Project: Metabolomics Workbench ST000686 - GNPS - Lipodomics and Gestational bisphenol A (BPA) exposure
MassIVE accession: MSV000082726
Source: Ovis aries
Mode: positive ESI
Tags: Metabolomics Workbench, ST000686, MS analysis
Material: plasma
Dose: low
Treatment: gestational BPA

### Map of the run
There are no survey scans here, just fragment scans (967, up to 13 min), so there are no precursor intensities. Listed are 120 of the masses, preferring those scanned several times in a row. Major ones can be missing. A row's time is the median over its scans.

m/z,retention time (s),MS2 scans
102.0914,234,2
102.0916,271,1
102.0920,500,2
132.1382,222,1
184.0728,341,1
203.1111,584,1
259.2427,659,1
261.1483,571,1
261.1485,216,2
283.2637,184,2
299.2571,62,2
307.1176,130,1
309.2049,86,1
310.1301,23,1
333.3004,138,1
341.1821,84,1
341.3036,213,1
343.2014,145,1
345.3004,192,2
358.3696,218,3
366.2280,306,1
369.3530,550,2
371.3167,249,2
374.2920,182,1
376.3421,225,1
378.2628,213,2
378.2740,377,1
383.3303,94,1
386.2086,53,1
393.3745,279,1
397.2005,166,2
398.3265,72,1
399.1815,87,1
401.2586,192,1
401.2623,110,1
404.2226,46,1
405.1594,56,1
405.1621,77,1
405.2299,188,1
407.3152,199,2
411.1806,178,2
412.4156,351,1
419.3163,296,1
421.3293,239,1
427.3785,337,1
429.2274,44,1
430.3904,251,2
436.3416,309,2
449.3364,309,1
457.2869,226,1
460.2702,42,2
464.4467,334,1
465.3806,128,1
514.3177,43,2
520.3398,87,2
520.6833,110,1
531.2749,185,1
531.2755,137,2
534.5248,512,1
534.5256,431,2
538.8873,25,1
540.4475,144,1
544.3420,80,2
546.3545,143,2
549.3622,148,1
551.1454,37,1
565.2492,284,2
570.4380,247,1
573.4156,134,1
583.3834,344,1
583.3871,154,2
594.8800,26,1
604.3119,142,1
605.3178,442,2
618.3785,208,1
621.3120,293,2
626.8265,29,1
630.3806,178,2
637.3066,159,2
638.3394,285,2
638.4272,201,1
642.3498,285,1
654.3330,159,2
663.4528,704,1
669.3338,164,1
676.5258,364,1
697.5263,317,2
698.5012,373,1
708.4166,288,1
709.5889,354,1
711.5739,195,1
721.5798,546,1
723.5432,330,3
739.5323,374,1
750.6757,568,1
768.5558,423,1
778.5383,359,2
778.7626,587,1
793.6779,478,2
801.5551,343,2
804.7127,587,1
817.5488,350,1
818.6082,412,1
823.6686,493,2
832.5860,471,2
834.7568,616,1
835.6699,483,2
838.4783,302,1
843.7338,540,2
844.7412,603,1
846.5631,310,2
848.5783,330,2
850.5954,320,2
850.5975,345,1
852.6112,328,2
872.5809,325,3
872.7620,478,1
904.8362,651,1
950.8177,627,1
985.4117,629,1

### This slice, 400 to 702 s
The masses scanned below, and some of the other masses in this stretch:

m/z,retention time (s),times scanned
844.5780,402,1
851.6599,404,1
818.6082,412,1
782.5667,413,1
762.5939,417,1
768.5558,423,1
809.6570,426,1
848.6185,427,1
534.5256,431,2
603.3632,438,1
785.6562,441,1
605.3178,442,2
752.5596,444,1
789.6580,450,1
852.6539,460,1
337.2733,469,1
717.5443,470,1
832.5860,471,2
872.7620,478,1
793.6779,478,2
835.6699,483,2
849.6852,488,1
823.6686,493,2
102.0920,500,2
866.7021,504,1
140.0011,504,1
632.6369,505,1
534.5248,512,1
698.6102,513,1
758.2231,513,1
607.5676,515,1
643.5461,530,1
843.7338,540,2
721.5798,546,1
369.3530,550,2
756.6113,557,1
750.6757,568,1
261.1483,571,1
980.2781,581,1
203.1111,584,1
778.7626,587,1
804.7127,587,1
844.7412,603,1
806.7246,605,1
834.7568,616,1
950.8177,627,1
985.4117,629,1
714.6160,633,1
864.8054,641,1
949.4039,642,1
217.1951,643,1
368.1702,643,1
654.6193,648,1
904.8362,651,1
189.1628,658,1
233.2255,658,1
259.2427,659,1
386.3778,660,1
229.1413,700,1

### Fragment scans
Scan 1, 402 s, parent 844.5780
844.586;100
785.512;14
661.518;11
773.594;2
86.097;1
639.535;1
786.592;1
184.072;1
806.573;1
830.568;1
Best ion formula, uncertain: C47H84NNaO8P+.
Assigned peaks: 844.586 C47H84NNaO8P+ precursor; 830.568 C46H82NNaO8P+; 806.573 C46H81NO8P+; 785.512 C44H75NaO8P+; 86.097 C5H12N+

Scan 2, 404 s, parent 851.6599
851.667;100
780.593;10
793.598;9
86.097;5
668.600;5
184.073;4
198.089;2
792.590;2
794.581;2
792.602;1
Best ion formula, uncertain: C47H93N2NaO7P+.
Assigned peaks: 851.667 C47H93N2NaO7P+ precursor; 792.590 C44H84NNaO7P+; 668.600 C44H78NO3+; 86.097 C5H12N+

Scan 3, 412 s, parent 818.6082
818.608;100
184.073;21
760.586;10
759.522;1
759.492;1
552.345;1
Lipid: PC O-40:7 (C48H84NO7P, [M+H]+).
Assigned peaks: 818.608 C48H85NO7P+ precursor; 184.073 C5H15NO4P+

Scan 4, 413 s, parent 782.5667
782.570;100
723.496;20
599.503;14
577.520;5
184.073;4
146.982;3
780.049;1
Lipid PC 34:1 (C42H82NO8P, [M+Na]+); chains and positions are not fixed.
Assigned peaks: 782.570 C42H82NNaO8P+ precursor; 723.496 C39H73NaO8P+; 146.982 C2H5NaO4P+

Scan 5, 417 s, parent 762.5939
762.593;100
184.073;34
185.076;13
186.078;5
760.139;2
Tentatively the lipid PC 34:1 (C42H82NO8P, [M+H]+). The selected precursor is its M+2 isotope peak.

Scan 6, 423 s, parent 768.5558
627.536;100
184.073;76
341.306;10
The ion is C43H79NO8P+.
Assigned peaks: 627.536 C41H71O4+; 341.306 C21H41O3+; 184.073 C5H15NO4P+

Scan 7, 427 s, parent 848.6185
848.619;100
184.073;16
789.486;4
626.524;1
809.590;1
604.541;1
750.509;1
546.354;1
Best ion formula, uncertain: C49H87NO8P+. Class: Glycerophospholipids.
Assigned peaks: 848.619 C49H87NO8P+ precursor; 750.509 C42H73NO8P+; 626.524 C37H73NO4P+; 546.354 C28H53NO7P+; 184.073 C5H15NO4P+

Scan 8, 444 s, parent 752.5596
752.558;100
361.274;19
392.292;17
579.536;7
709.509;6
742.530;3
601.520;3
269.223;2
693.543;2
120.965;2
The ion is C43H79NO7P+. Class: Glycerophospholipids.
Assigned peaks: 752.558 C43H79NO7P+ precursor; 693.543 C41H76NO5P+•; 601.520 C39H69O4+; 361.274 C23H37O3+

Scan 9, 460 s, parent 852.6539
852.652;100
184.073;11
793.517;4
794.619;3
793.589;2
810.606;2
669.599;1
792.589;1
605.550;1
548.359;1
Best ion formula, uncertain: C49H91NO8P+.
Assigned peaks: 852.652 C49H91NO8P+ precursor; 810.606 C47H87O8P+•; 794.619 C47H87O7P+•; 792.589 C46H83NO7P+; 605.550 C39H73O4+; 184.073 C5H15NO4P+

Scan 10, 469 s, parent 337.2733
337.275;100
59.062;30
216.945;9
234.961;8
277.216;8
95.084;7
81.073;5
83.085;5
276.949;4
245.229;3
Fragments with one fitting formula: 83.085 C6H11+.

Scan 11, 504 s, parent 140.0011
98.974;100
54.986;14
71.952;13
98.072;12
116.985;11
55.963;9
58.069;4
Reads as inorganic or metal-containing ion.

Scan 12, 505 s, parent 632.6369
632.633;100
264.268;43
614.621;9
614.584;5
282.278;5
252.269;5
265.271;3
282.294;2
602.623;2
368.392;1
The ion is C42H82NO2+. Class: Sphingolipids.
Assigned peaks: 632.633 C42H82NO2+ precursor; 614.621 C42H80NO+; 282.278 C18H36NO+; 264.268 C18H34N+; 252.269 C17H34N+

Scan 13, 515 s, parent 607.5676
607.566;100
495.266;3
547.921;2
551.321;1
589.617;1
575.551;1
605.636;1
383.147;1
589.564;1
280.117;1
No confident match or formula.

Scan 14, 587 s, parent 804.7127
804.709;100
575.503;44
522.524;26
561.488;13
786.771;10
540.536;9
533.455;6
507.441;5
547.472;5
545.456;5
The ion is C50H94NO6+. Class: Glycerolipids.
Assigned peaks: 804.709 C50H94NO6+ precursor; 575.503 C37H67O4+; 561.488 C36H65O4+; 547.472 C35H63O4+; 545.456 C35H61O4+; 540.536 C34H70NO3+; 533.455 C34H61O4+; 522.524 C34H68NO2+; 507.441 C32H59O4+

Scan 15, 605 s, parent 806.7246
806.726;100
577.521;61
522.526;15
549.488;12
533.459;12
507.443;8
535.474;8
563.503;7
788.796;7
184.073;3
The ion is C50H96NO6+. Class: Glycerolipids.
Assigned peaks: 806.726 C50H96NO6+ precursor; 577.521 C37H69O4+; 563.503 C36H67O4+; 549.488 C35H65O4+; 535.474 C34H63O4+; 533.459 C34H61O4+; 522.526 C34H68NO2+; 507.443 C32H59O4+

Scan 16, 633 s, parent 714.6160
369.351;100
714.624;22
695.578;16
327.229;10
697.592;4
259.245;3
[M+NH4]+ of CE 22:6, C49H76O2 (rule-based lipid annotation). The chain is known only by its carbons and double bonds.
Assigned peaks: 714.624 C49H80NO2+ precursor; 369.351 C27H45+

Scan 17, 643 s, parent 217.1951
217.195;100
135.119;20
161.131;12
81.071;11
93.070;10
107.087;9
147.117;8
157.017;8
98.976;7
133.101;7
The ion is C16H25+. This scan alone may not settle the call.

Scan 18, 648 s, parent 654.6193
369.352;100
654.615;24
[M+NH4]+ of CE 17:1, C44H76O2 (rule-based lipid annotation). The chain is known only by its carbons and double bonds.
Assigned peaks: 654.615 C44H80NO2+ precursor; 369.352 C27H45+

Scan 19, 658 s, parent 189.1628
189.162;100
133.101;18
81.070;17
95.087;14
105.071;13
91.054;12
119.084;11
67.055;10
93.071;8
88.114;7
The ion is C14H21+.
Assigned peaks: 189.162 C14H21+ precursor; 133.101 C10H13+; 119.084 C9H11+; 105.071 C8H9+; 93.071 C7H9+; 91.054 C7H7+; 81.070 C6H9+; 67.055 C5H7+

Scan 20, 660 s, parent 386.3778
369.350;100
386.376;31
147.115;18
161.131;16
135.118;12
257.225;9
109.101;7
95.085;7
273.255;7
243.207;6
The ion is C27H48N+. This scan alone may not settle the call.
Assigned peaks: 386.376 C27H48N+ precursor; 369.350 C27H45+; 257.225 C19H29+; 135.118 C10H15+; 109.101 C8H13+; 95.085 C7H11+

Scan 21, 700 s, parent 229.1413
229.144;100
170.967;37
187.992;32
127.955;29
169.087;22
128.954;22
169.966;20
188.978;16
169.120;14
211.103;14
Precursor loses C2H4O2 to 169.120.

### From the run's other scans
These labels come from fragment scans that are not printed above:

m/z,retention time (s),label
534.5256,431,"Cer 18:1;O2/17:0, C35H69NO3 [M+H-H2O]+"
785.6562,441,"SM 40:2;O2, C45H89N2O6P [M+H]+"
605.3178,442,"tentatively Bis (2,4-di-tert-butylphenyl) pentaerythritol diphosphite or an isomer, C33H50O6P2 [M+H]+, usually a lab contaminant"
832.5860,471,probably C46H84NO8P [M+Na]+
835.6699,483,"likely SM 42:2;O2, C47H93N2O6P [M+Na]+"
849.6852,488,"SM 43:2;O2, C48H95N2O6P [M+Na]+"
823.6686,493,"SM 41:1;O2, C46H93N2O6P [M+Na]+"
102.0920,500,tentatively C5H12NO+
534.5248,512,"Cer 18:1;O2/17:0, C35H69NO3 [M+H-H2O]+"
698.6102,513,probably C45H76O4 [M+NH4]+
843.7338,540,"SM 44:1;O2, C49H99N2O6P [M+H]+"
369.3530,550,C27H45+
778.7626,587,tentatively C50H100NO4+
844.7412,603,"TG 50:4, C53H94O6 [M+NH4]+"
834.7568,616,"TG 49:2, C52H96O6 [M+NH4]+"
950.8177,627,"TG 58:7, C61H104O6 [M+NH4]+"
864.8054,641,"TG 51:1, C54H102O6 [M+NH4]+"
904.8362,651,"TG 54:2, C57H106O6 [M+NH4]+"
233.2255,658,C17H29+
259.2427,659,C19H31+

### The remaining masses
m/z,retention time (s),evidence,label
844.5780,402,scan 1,tentatively C47H84NNaO8P+
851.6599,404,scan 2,tentatively C47H93N2NaO7P+
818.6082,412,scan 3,"PC O-40:7, C48H84NO7P [M+H]+"
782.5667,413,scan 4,"PC 34:1, C42H82NO8P [M+Na]+"
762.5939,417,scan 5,perhaps an isotope peak of C42H83NO8P+
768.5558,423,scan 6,C43H79NO8P+
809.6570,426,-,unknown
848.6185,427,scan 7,tentatively C49H87NO8P+
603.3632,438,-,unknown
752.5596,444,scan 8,C43H79NO7P+
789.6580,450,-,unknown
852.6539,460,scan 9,tentatively C49H91NO8P+
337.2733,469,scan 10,unknown
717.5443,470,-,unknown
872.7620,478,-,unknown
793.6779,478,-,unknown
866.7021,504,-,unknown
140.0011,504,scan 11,probably an inorganic or metal-containing ion
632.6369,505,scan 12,C42H82NO2+
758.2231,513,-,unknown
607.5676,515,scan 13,unknown
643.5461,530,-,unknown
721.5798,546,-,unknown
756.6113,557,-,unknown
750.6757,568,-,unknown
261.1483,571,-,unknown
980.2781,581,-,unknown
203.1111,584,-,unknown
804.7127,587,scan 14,C50H94NO6+
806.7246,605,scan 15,C50H96NO6+
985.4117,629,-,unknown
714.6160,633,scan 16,"CE 22:6, C49H76O2 [M+NH4]+"
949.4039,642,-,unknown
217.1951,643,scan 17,probably C16H25+
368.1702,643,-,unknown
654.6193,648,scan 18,"CE 17:1, C44H76O2 [M+NH4]+"
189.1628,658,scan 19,C14H21+
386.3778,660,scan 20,probably C27H48N+
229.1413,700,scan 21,unknown